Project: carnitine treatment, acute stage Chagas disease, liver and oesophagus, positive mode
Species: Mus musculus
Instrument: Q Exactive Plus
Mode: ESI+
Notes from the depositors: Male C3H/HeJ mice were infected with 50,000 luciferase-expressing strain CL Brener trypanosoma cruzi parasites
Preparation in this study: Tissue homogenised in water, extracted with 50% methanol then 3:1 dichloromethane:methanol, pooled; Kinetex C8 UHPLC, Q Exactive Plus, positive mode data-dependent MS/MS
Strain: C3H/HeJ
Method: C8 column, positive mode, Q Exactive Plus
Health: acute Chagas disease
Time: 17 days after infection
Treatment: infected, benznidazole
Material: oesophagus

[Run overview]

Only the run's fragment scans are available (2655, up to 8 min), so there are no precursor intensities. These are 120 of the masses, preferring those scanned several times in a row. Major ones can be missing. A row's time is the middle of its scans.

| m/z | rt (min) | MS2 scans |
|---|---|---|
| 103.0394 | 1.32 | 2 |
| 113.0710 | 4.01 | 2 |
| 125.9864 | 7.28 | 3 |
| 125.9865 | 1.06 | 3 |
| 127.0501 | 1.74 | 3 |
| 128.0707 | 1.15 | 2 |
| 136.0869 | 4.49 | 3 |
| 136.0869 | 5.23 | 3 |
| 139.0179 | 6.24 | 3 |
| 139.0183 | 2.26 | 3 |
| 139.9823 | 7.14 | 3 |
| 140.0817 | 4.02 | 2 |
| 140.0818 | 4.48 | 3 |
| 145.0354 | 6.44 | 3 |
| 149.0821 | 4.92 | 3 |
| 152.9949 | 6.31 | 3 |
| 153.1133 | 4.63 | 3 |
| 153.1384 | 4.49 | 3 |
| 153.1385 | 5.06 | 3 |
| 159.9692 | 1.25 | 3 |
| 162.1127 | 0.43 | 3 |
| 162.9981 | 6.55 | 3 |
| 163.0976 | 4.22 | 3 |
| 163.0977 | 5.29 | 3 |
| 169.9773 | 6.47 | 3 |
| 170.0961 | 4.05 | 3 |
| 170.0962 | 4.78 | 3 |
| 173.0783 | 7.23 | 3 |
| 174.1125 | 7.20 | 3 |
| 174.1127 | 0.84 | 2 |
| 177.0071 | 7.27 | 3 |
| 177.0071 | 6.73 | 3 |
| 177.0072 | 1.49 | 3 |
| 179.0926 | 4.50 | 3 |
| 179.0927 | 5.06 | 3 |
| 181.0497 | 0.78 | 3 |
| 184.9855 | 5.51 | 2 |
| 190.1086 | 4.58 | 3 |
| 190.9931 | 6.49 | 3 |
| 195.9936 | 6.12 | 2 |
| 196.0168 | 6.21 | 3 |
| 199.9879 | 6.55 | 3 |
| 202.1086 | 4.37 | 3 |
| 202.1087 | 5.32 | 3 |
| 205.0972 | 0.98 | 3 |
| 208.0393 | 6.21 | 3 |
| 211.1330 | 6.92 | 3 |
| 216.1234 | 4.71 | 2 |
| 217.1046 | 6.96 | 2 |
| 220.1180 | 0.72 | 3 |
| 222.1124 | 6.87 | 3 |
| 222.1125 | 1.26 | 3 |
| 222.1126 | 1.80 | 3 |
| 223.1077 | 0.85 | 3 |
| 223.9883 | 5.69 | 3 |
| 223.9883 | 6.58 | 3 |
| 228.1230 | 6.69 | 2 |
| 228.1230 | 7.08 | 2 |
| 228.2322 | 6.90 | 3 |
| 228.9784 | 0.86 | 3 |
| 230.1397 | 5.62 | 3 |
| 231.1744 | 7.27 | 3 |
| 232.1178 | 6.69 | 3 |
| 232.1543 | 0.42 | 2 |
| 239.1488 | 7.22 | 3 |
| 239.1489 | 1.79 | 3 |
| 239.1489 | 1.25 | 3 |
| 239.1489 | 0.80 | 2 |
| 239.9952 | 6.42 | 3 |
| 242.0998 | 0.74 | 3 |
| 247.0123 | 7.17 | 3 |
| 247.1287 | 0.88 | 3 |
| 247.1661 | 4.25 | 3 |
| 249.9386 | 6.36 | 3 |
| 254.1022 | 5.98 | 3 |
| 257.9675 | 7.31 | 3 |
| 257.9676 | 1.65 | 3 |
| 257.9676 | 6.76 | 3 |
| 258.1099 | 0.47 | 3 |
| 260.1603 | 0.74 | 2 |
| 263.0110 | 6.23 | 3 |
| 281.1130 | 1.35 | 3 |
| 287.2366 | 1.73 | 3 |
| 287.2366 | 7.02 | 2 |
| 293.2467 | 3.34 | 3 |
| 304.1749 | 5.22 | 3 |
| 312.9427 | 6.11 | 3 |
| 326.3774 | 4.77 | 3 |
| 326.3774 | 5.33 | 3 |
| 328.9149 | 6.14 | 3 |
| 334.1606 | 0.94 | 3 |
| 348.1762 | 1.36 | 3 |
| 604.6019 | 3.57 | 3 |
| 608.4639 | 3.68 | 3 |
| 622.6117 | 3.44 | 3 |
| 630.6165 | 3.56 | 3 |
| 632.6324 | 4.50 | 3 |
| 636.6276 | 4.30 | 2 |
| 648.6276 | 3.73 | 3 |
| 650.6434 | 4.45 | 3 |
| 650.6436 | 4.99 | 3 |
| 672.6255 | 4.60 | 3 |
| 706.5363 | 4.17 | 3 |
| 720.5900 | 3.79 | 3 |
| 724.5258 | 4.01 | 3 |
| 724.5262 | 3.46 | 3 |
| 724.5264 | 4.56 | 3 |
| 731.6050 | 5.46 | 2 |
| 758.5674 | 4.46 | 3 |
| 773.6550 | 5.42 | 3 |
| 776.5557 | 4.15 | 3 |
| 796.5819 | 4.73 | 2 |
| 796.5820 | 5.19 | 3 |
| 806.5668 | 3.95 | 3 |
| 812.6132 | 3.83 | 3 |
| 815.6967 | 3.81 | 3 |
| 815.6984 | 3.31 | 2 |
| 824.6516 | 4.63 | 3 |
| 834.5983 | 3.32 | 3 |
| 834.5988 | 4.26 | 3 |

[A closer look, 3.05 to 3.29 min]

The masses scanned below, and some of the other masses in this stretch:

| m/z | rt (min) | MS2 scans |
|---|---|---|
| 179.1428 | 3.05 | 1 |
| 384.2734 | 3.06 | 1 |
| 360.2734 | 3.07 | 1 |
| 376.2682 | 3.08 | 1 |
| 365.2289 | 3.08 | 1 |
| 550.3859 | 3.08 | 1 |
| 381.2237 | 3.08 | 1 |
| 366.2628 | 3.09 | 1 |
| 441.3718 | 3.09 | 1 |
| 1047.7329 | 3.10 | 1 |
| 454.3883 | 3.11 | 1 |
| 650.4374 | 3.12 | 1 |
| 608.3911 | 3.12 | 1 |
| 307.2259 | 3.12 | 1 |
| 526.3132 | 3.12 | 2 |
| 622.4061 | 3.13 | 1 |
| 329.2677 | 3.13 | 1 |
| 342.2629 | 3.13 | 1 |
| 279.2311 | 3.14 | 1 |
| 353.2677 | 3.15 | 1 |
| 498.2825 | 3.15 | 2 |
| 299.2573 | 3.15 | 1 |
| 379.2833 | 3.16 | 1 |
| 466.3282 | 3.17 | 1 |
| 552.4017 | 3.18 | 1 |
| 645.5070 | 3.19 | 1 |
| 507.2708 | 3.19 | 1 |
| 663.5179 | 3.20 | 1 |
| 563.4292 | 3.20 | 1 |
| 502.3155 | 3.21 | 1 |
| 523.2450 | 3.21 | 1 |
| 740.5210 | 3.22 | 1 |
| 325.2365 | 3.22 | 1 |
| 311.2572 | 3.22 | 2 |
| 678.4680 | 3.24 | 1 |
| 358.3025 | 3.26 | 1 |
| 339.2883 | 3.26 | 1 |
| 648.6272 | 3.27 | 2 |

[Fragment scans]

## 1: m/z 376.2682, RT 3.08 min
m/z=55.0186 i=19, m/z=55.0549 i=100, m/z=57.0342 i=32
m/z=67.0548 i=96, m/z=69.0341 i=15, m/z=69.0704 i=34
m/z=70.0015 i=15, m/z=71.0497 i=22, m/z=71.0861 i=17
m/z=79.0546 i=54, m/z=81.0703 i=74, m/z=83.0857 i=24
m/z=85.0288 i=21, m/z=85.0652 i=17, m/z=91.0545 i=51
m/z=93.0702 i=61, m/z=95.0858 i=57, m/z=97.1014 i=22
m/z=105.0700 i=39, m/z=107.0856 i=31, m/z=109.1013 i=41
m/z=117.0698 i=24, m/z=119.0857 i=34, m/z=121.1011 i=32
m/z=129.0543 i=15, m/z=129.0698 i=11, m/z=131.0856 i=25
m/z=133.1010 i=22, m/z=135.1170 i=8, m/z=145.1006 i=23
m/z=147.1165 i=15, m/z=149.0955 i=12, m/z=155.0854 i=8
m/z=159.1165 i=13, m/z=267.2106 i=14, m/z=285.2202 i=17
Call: Likely formula C19H34O6 ([M+NH4]+, ion C19H38NO6+). Estimated probability 0.84.
Annotated peaks: 159.1165: C12H15+; 155.0854: C12H11+; 149.0955: C10H13O+; 147.1165: C11H15+; 145.1006: C11H13+; 135.1170: C10H15+; 133.1010: C10H13+; 131.0856: C10H11+; 129.0698: C10H9+; 129.0543: C6H9O3+; 121.1011: C9H13+; 119.0857: C9H11+; 117.0698: C9H9+; 109.1013: C8H13+; 107.0856: C8H11+; 105.0700: C8H9+; 97.1014: C7H13+; 95.0858: C7H11+; 93.0702: C7H9+; 91.0545: C7H7+; 85.0652: C5H9O+; 85.0288: C4H5O2+; 83.0857: C6H11+; 81.0703: C6H9+; 79.0546: C6H7+; 71.0861: C5H11+; 71.0497: C4H7O+; 69.0704: C5H9+; 69.0341: C4H5O+; 67.0548: C5H7+; 57.0342: C3H5O+; 55.0549: C4H7+; 55.0186: C3H3O+

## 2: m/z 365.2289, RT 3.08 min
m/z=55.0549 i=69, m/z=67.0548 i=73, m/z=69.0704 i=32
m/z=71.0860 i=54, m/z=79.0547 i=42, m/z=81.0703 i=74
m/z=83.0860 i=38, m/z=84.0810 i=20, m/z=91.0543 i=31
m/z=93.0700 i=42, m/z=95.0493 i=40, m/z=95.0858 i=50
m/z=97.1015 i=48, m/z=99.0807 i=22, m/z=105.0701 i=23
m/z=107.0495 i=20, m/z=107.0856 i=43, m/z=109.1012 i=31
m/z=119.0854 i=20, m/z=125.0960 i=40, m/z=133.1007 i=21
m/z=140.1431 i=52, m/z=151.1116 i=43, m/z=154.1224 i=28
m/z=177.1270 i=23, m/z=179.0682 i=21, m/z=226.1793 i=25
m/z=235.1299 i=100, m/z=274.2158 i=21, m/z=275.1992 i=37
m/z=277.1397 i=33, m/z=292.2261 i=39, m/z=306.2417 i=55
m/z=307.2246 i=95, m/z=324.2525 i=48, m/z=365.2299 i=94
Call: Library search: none. Formula: undetermined. Small ions: 140.1431 C9H18N+, 133.1007 C10H13+, 119.0854 C9H11+, 109.1012 C8H13+, 107.0856 C8H11+, 107.0495 C7H7O+, 105.0701 C8H9+, 99.0807 C6H11O+, 97.1015 C7H13+, 95.0858 C7H11+, 93.0700 C7H9+, 91.0543 C7H7+, 84.0810 C5H10N+, 83.0860 C6H11+, 81.0703 C6H9+, 79.0547 C6H7+, 71.0860 C5H11+, 69.0704 C5H9+, 67.0548 C5H7+, 55.0549 C4H7+. Commonly read as 91.0543 (benzyl or tropylium), 84.0810 (lysine or pipecolate immonium), though other structures fit.

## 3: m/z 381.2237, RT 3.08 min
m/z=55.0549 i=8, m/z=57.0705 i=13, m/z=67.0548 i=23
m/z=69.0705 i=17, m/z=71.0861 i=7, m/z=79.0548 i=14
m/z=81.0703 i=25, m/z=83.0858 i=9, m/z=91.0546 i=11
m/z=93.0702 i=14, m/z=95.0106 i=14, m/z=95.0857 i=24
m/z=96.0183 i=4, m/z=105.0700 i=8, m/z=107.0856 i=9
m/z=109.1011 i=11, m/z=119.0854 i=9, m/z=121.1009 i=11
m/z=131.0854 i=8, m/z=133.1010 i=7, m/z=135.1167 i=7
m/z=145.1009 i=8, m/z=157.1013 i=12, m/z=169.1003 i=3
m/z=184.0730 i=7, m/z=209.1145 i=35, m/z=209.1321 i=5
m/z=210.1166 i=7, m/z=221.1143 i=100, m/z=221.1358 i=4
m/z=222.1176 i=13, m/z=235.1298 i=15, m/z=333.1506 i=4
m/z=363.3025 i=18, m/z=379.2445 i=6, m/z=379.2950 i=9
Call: Appears at about the same time as scan 1, and the two masses fit one molecule, C19H34O6, as [M+NH4]+ there and [M+Na]+ here. The ion is then C19H34NaO6+.
Annotated peaks: 235.1298: C12H20NaO3+; 221.1143: C11H18NaO3+; 209.1321: C16H17+; 209.1145: C10H18NaO3+; 157.1013: C12H13+; 145.1009: C11H13+; 135.1167: C10H15+; 133.1010: C10H13+; 131.0854: C10H11+; 121.1009: C9H13+; 119.0854: C9H11+; 109.1011: C8H13+; 107.0856: C8H11+; 105.0700: C8H9+; 95.0857: C7H11+; 95.0106: C3H4NaO2+; 93.0702: C7H9+; 91.0546: C7H7+; 83.0858: C6H11+; 81.0703: C6H9+; 79.0548: C6H7+; 71.0861: C5H11+; 69.0705: C5H9+; 67.0548: C5H7+; 57.0705: C4H9+; 55.0549: C4H7+

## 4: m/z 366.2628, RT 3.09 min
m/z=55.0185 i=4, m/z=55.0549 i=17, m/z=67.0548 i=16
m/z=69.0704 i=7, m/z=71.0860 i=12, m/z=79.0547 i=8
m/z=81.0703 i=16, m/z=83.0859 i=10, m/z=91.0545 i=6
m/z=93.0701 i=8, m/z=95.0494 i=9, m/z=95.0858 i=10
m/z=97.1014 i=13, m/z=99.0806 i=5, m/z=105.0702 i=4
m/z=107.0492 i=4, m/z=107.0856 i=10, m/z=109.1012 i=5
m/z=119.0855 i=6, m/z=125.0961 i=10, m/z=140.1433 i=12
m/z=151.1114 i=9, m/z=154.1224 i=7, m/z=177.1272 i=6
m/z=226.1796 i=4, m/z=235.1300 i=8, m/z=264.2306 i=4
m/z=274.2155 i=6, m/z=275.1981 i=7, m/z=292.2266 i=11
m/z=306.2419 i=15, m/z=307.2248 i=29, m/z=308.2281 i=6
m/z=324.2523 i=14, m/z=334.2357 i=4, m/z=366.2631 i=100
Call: Ion formula C21H36NO4+; adduct and structure open. Estimated probability 0.99.
Annotated peaks: 366.2631: precursor; 324.2523: C19H34NO3+ loss of C2H2O; 306.2419: C19H32NO2+ loss of C2H4O2; 292.2266: C18H30NO2+ loss of C3H6O2; 274.2155: C18H28NO+ loss of C3H8O3; 226.1796: C13H24NO2+; 177.1272: C12H17O+; 154.1224: C9H16NO+; 151.1114: C10H15O+; 140.1433: C9H18N+; 125.0961: C8H13O+; 119.0855: C9H11+; 109.1012: C8H13+; 107.0856: C8H11+; 107.0492: C7H7O+; 105.0702: C8H9+; 99.0806: C6H11O+; 97.1014: C7H13+; 95.0858: C7H11+; 95.0494: C6H7O+; 93.0701: C7H9+; 91.0545: C7H7+; 83.0859: C6H11+; 81.0703: C6H9+; 79.0547: C6H7+; 71.0860: C5H11+; 69.0704: C5H9+; 67.0548: C5H7+; 55.0549: C4H7+; 55.0185: C3H3O+

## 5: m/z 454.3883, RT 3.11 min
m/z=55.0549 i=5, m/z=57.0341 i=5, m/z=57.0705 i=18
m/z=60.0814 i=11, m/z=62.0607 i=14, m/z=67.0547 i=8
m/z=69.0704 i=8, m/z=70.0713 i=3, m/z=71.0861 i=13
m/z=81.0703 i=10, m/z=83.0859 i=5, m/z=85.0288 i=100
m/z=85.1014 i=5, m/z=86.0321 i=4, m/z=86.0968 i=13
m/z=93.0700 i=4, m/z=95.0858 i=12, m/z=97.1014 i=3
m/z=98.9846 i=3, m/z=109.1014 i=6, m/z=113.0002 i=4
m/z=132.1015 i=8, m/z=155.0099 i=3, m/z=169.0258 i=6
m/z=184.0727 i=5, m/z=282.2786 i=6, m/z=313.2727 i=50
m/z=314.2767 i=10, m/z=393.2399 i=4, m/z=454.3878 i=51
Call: Ion formula C27H52NO4+; adduct and structure open. Estimated probability 0.96. Likely class: Fatty Acyls. A better scan would help confirm this.
Annotated peaks: 454.3878: precursor; 313.2727: C19H37O3+; 282.2786: C18H36NO+; 132.1015: C6H14NO2+; 109.1014: C8H13+; 95.0858: C7H11+; 86.0968: C5H12N+; 85.1014: C6H13+; 85.0288: C4H5O2+; 83.0859: C6H11+; 81.0703: C6H9+; 71.0861: C5H11+; 69.0704: C5H9+; 67.0547: C5H7+; 62.0607: C2H8NO+; 60.0814: C3H10N+; 57.0705: C4H9+; 57.0341: C3H5O+; 55.0549: C4H7+

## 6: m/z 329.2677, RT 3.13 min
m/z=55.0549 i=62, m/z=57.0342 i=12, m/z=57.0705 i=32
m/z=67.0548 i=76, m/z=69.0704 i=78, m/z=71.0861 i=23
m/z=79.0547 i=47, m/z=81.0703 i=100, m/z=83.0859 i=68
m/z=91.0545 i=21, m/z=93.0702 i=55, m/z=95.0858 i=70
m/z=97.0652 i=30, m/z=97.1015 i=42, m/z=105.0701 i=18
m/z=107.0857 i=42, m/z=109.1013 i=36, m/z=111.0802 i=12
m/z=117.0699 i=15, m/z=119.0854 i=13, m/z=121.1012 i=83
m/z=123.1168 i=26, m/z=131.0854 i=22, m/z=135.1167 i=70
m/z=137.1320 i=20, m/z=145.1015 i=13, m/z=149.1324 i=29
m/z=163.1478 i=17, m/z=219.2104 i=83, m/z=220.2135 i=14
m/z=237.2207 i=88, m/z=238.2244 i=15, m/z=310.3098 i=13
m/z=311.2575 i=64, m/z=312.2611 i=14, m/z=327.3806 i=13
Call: A weak lead: MG 16:1, C19H36O4, [M+H]+. Estimated probability 0.52.
Annotated peaks: 311.2575: C19H35O3+ loss of H2O; 237.2207: C16H29O+ loss of C3H8O3; 219.2104: C16H27+; 163.1478: C12H19+; 149.1324: C11H17+; 145.1015: C11H13+; 137.1320: C10H17+; 135.1167: C10H15+; 131.0854: C10H11+; 123.1168: C9H15+; 121.1012: C9H13+; 119.0854: C9H11+; 117.0699: C9H9+; 111.0802: C7H11O+; 109.1013: C8H13+; 107.0857: C8H11+; 105.0701: C8H9+; 97.1015: C7H13+; 97.0652: C6H9O+; 95.0858: C7H11+; 93.0702: C7H9+; 91.0545: C7H7+; 83.0859: C6H11+; 81.0703: C6H9+; 79.0547: C6H7+; 71.0861: C5H11+; 69.0704: C5H9+; 67.0548: C5H7+; 57.0705: C4H9+; 57.0342: C3H5O+; 55.0549: C4H7+

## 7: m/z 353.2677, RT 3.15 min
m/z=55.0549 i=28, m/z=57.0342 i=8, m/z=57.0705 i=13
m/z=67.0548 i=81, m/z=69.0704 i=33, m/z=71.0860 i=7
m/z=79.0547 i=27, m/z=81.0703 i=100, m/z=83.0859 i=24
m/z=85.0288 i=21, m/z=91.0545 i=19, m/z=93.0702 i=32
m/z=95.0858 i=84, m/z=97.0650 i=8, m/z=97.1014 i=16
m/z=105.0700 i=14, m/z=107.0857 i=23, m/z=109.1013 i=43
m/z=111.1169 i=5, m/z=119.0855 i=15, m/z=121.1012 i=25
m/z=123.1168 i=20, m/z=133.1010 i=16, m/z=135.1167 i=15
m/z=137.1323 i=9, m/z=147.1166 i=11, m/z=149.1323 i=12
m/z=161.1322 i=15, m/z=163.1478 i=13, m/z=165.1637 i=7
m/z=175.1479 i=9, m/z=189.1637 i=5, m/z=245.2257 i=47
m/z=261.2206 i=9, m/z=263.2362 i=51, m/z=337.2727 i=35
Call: Likely the lipid MG 18:3 (C21H36O4, [M+H]+). Estimated probability 0.88.
Annotated peaks: 263.2362: C18H31O+ loss of C3H6O3; 261.2206: C18H29O+ loss of C3H8O3; 245.2257: C18H29+; 189.1637: C14H21+; 175.1479: C13H19+; 165.1637: C12H21+; 163.1478: C12H19+; 161.1322: C12H17+; 149.1323: C11H17+; 147.1166: C11H15+; 137.1323: C10H17+; 135.1167: C10H15+; 133.1010: C10H13+; 123.1168: C9H15+; 121.1012: C9H13+; 119.0855: C9H11+; 111.1169: C8H15+; 109.1013: C8H13+; 107.0857: C8H11+; 105.0700: C8H9+; 97.1014: C7H13+; 97.0650: C6H9O+; 95.0858: C7H11+; 93.0702: C7H9+; 91.0545: C7H7+; 85.0288: C4H5O2+; 83.0859: C6H11+; 81.0703: C6H9+; 79.0547: C6H7+; 71.0860: C5H11+; 69.0704: C5H9+; 67.0548: C5H7+; 57.0705: C4H9+; 57.0342: C3H5O+; 55.0549: C4H7+

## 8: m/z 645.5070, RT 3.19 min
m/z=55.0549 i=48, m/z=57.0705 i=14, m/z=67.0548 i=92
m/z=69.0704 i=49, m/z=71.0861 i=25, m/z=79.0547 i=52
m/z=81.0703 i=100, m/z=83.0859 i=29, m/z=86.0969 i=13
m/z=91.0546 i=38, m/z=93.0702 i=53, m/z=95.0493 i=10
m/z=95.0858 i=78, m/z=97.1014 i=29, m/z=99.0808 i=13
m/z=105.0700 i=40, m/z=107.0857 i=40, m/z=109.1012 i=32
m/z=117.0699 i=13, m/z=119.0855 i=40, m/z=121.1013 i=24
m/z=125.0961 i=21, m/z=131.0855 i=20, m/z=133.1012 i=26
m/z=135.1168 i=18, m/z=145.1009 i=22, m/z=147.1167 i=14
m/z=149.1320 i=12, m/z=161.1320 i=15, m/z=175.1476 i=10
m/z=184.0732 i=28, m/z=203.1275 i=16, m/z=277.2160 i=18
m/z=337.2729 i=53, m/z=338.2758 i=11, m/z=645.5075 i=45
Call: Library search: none. Formula: undetermined. Small ions: 161.1320 C12H17+, 149.1320 C11H17+, 147.1167 C11H15+, 145.1009 C11H13+, 135.1168 C10H15+, 133.1012 C10H13+, 131.0855 C10H11+, 121.1013 C9H13+, 119.0855 C9H11+, 117.0699 C9H9+, 109.1012 C8H13+, 107.0857 C8H11+, 105.0700 C8H9+, 99.0808 C6H11O+, 97.1014 C7H13+, 95.0858 C7H11+, 95.0493 C6H7O+, 93.0702 C7H9+, 91.0546 C7H7+, 86.0969 C5H12N+, 83.0859 C6H11+, 81.0703 C6H9+, 79.0547 C6H7+, 71.0861 C5H11+, 69.0704 C5H9+, 67.0548 C5H7+, 57.0705 C4H9+, 55.0549 C4H7+. Commonly read as 91.0546 (benzyl or tropylium), though other structures fit.

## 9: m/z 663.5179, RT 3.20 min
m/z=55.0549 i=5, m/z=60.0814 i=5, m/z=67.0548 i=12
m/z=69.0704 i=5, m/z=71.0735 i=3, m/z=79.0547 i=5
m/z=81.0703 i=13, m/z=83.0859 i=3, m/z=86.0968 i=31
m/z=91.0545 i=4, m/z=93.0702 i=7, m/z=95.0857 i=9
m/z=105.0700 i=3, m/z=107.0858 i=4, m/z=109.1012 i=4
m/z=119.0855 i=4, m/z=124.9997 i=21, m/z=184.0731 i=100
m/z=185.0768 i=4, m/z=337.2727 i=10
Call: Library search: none. Formula: undetermined. Small ions: 95.0857 C7H11+, 93.0702 C7H9+, 86.0968 C5H12N+, 81.0703 C6H9+, 79.0547 C6H7+, 69.0704 C5H9+, 67.0548 C5H7+, 60.0814 C3H10N+, 55.0549 C4H7+.

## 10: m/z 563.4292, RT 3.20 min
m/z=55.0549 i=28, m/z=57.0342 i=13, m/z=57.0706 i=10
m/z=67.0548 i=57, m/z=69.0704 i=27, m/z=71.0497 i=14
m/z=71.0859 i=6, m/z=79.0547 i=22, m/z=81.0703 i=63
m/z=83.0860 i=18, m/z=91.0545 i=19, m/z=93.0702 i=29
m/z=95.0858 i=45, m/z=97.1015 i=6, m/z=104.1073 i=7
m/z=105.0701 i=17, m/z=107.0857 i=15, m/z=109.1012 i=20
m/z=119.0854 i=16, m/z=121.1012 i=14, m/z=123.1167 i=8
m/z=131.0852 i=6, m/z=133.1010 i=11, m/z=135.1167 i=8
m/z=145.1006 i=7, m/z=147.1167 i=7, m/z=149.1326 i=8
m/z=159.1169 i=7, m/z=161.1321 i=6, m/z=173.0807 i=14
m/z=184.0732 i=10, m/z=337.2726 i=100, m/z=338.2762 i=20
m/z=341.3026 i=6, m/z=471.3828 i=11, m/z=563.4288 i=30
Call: Tentative composition C34H59O6+. Estimated probability 0.74.
Annotated peaks: 563.4288: precursor; 471.3828: C31H51O3+ loss of C3H8O3; 337.2726: C21H37O3+; 173.0807: C8H13O4+; 161.1321: C12H17+; 159.1169: C12H15+; 149.1326: C11H17+; 147.1167: C11H15+; 145.1006: C11H13+; 135.1167: C10H15+; 133.1010: C10H13+; 131.0852: C10H11+; 123.1167: C9H15+; 121.1012: C9H13+; 119.0854: C9H11+; 109.1012: C8H13+; 107.0857: C8H11+; 105.0701: C8H9+; 97.1015: C7H13+; 95.0858: C7H11+; 93.0702: C7H9+; 91.0545: C7H7+; 83.0860: C6H11+; 81.0703: C6H9+; 79.0547: C6H7+; 71.0859: C5H11+; 71.0497: C4H7O+; 69.0704: C5H9+; 67.0548: C5H7+; 57.0706: C4H9+; 57.0342: C3H5O+; 55.0549: C4H7+

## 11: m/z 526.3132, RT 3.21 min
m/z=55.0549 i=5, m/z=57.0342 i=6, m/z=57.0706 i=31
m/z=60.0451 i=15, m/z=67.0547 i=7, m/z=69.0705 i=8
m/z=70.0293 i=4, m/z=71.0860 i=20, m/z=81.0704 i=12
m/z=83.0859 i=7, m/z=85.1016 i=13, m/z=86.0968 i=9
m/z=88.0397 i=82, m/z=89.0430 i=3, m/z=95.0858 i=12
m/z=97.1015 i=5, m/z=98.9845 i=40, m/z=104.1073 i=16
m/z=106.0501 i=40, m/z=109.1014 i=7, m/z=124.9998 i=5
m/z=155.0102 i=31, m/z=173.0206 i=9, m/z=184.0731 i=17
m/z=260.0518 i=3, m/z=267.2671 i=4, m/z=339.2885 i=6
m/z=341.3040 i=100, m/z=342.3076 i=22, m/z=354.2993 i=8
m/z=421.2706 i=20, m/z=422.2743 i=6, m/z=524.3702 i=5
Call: [M+H]+ of LPS 18:0, C24H48NO9P. Estimated probability 0.94.
Annotated peaks: 421.2706: C21H42O6P+; 354.2993: C21H40NO3+; 341.3040: C21H41O3+; 339.2885: C21H39O3+; 184.0731: C5H15NO4P+; 173.0206: C3H10O6P+; 155.0102: C3H8O5P+; 124.9998: C2H6O4P+; 109.1014: C8H13+; 106.0501: C3H8NO3+; 104.1073: C5H14NO+; 98.9845: H4O4P+; 97.1015: C7H13+; 95.0858: C7H11+; 88.0397: C3H6NO2+; 86.0968: C5H12N+; 85.1016: C6H13+; 83.0859: C6H11+; 81.0704: C6H9+; 71.0860: C5H11+; 70.0293: C3H4NO+; 69.0705: C5H9+; 67.0547: C5H7+; 60.0451: C2H6NO+; 57.0706: C4H9+; 57.0342: C3H5O+; 55.0549: C4H7+

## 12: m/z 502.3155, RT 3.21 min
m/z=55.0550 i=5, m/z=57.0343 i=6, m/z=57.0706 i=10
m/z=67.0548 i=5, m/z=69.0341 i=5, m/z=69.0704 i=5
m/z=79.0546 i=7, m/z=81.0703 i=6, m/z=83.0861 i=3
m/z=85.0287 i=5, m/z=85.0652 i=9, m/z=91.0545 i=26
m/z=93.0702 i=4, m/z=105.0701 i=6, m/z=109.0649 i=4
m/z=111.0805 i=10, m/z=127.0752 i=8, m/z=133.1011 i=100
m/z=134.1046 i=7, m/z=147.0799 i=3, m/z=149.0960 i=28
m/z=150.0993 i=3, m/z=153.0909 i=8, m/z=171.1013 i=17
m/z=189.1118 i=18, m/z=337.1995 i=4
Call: Level 3: C29H40O6 | [M+NH4]+ | CCCc1ccc(C2OC(C(O)CO)C3OC(c4ccc(CCC)cc4)OC(CCC)C3O2)cc1 or isomer. Compound class: Benzenoids / Benzene and substituted derivatives.
Annotated peaks: 189.1118: C9H17O4+; 171.1013: C9H15O3+; 153.0909: C9H13O2+; 149.0960: C10H13O+; 147.0799: C10H11O+; 133.1011: C10H13+; 109.0649: C7H9O+; 105.0701: C8H9+; 91.0545: C7H7+; 85.0652: C5H9O+; 79.0546: C6H7+

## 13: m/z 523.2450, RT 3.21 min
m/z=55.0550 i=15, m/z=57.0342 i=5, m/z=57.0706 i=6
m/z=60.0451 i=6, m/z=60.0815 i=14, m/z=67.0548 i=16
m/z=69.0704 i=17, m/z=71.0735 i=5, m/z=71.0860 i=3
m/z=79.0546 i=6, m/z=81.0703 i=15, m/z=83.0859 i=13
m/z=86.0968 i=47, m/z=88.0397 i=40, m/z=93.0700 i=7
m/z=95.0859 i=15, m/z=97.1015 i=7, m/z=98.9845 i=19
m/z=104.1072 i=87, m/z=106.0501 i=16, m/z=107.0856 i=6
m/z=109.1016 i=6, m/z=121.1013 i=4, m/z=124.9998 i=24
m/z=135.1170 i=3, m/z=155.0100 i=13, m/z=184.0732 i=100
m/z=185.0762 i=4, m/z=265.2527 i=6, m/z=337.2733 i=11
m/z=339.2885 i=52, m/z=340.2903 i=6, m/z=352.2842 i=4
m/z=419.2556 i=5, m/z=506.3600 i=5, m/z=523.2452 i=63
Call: Comes out with scan 12, and together they fit one molecule, C29H40O6, as [M+NH4]+ there and [M+K]+ here. Going by this scan only: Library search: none. Formula: undetermined. Small ions: 109.1016 C8H13+, 107.0856 C8H11+, 106.0501 C3H8NO3+, 104.1072 C5H14NO+, 97.1015 C7H13+, 95.0859 C7H11+, 93.0700 C7H9+, 88.0397 C3H6NO2+, 86.0968 C5H12N+, 83.0859 C6H11+, 81.0703 C6H9+, 79.0546 C6H7+, 69.0704 C5H9+, 67.0548 C5H7+, 60.0815 C3H10N+, 60.0451 C2H6NO+, 57.0706 C4H9+, 57.0342 C3H5O+, 55.0550 C4H7+. Commonly read as 104.1072 (choline), though other structures fit.

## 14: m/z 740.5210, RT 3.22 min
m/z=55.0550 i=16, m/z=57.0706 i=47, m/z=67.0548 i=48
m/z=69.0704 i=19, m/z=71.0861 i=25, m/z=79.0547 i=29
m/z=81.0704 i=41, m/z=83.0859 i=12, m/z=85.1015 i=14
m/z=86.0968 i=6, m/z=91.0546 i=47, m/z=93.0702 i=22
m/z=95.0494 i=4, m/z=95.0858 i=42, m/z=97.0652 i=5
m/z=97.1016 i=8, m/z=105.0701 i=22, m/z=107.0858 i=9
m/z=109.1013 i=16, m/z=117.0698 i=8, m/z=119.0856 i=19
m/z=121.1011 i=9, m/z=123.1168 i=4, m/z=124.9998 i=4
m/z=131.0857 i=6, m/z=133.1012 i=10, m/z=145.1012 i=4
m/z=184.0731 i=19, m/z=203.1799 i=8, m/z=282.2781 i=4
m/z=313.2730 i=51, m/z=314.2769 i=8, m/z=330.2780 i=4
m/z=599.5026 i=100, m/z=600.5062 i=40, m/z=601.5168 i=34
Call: Ion formula C41H75NO8P+; adduct and structure open. Estimated probability 1.00. Likely class: Glycerophospholipids.
Annotated peaks: 601.5168: C39H69O4+; 599.5026: C39H67O4+; 330.2780: C22H36NO+; 313.2730: C19H37O3+; 282.2781: C18H36NO+; 203.1799: C15H23+; 184.0731: C5H15NO4P+; 133.1012: C10H13+; 131.0857: C10H11+; 121.1011: C9H13+; 119.0856: C9H11+; 117.0698: C9H9+; 109.1013: C8H13+; 107.0858: C8H11+; 105.0701: C8H9+; 97.1016: C7H13+; 97.0652: C6H9O+; 95.0858: C7H11+; 95.0494: C6H7O+; 93.0702: C7H9+; 91.0546: C7H7+; 86.0968: C5H12N+; 85.1015: C6H13+; 83.0859: C6H11+; 81.0704: C6H9+; 79.0547: C6H7+; 71.0861: C5H11+; 69.0704: C5H9+; 67.0548: C5H7+; 57.0706: C4H9+; 55.0550: C4H7+

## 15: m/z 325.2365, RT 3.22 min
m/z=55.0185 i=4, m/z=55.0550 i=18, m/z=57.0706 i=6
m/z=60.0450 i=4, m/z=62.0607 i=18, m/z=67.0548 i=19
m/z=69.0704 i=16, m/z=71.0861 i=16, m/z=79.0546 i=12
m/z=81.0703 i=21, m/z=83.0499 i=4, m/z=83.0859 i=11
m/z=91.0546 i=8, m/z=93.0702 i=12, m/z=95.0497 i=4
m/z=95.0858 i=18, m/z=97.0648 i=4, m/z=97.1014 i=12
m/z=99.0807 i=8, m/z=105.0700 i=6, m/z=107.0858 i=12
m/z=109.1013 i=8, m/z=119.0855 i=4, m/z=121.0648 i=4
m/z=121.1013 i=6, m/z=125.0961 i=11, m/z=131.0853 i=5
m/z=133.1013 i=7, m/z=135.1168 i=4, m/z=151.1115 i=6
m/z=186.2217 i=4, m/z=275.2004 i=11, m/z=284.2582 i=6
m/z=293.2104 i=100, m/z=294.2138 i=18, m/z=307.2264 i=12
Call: A weak lead: FA 18:3;O2 methyl ester, C19H32O4, [M+H]+. Estimated probability 0.63.
Annotated peaks: 307.2264: C19H31O3+ loss of H2O; 293.2104: C18H29O3+ loss of CH4O; 275.2004: C18H27O2+; 151.1115: C10H15O+; 133.1013: C10H13+; 131.0853: C10H11+; 125.0961: C8H13O+; 121.1013: C9H13+; 121.0648: C8H9O+; 119.0855: C9H11+; 109.1013: C8H13+; 107.0858: C8H11+; 105.0700: C8H9+; 99.0807: C6H11O+; 97.1014: C7H13+; 95.0858: C7H11+; 95.0497: C6H7O+; 93.0702: C7H9+; 91.0546: C7H7+; 83.0859: C6H11+; 81.0703: C6H9+; 79.0546: C6H7+; 71.0861: C5H11+; 69.0704: C5H9+; 67.0548: C5H7+; 57.0706: C4H9+; 55.0550: C4H7+; 55.0185: C3H3O+

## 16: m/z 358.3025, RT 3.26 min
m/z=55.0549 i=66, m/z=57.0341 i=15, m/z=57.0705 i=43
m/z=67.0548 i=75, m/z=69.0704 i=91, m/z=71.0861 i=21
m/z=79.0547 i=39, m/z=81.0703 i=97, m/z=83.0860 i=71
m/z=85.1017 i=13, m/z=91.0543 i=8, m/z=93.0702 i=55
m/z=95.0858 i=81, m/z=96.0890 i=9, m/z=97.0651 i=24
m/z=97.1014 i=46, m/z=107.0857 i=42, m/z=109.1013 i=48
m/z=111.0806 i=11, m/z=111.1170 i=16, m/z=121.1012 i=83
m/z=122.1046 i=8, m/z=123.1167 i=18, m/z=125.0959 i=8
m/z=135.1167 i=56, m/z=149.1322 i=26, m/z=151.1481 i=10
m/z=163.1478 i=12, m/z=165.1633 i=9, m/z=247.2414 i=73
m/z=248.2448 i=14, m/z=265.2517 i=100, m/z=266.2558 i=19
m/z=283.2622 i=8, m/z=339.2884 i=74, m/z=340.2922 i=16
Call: Likely the lipid MG 18:1 (C21H40O4, [M+H]+). The selected precursor is its M+1 isotope peak. Estimated probability 0.82.

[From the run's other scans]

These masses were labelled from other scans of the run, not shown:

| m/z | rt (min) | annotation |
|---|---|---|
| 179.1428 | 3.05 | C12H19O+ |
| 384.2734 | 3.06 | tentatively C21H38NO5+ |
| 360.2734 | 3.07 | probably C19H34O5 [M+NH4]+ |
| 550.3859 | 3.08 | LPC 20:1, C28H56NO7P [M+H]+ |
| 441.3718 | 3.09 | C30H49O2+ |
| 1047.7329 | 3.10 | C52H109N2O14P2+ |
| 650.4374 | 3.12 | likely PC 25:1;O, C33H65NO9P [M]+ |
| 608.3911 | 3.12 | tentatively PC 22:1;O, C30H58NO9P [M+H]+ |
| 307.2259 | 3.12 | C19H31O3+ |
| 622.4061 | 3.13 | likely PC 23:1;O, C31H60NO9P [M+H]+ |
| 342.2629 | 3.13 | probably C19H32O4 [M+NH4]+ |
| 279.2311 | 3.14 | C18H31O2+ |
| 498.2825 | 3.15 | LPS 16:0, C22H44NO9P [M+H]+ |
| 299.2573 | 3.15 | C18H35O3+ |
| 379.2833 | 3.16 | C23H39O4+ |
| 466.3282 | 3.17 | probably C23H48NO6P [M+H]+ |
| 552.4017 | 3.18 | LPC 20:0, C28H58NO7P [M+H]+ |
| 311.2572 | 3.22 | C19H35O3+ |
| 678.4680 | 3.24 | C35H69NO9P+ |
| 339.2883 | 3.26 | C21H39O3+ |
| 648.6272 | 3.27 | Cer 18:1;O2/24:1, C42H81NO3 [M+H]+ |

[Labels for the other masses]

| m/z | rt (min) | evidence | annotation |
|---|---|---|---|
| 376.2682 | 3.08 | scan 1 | probably C19H34O6 [M+NH4]+ |
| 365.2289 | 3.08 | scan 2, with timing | probably [M+Na]+ of the molecule that gives 360.2734 (C19H34O5) |
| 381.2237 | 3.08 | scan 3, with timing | probably [M+Na]+ of the molecule that gives 376.2682 (C19H34O6) |
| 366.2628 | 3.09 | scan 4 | C21H36NO4+ |
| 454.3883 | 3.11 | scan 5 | probably C27H52NO4+ |
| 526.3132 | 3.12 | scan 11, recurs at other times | LPS 18:0, C24H48NO9P [M+H]+ (perhaps background, or a peak's tail) |
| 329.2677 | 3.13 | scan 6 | tentatively MG 16:1, C19H36O4 [M+H]+ |
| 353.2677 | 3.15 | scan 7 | likely MG 18:3, C21H36O4 [M+H]+ |
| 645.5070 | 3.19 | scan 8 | unassigned |
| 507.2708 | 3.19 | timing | probably [M+Na]+ of the molecule that gives 502.3155 (C29H40O6) |
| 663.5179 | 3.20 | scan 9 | unassigned |
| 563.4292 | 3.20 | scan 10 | tentatively C34H59O6+ |
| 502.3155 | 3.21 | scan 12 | tentatively CCCc1ccc(C2OC(C(O)CO)C3OC(c4ccc(CCC)cc4)OC(CCC)C3O2)cc1 or an isomer, C29H40O6 [M+NH4]+ |
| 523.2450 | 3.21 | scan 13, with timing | probably [M+K]+ of the molecule that gives 502.3155 (C29H40O6) |
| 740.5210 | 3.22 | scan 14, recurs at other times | C41H75NO8P+ (perhaps background, or a peak's tail) |
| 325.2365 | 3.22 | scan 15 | tentatively FA 18:3;O2 methyl ester, C19H32O4 [M+H]+ |
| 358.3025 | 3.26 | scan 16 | perhaps an isotope peak of C21H41O4+ |

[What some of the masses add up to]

- At 3.07 min, 2 masses probably come from one molecule, C19H34O5: 360.2734 [M+NH4]+ and 365.2289 [M+Na]+.
- At 3.08 min, 2 masses probably come from one molecule, C19H34O6: 376.2682 [M+NH4]+ and 381.2237 [M+Na]+.
- At 3.21 min, 3 masses probably come from one molecule, tentatively CCCc1ccc(C2OC(C(O)CO)C3OC(c4ccc(CCC)cc4)OC(CCC)C3O2)cc1 or an isomer (C29H40O6): 502.3155 [M+NH4]+, 507.2708 [M+Na]+ and 523.2450 [M+K]+.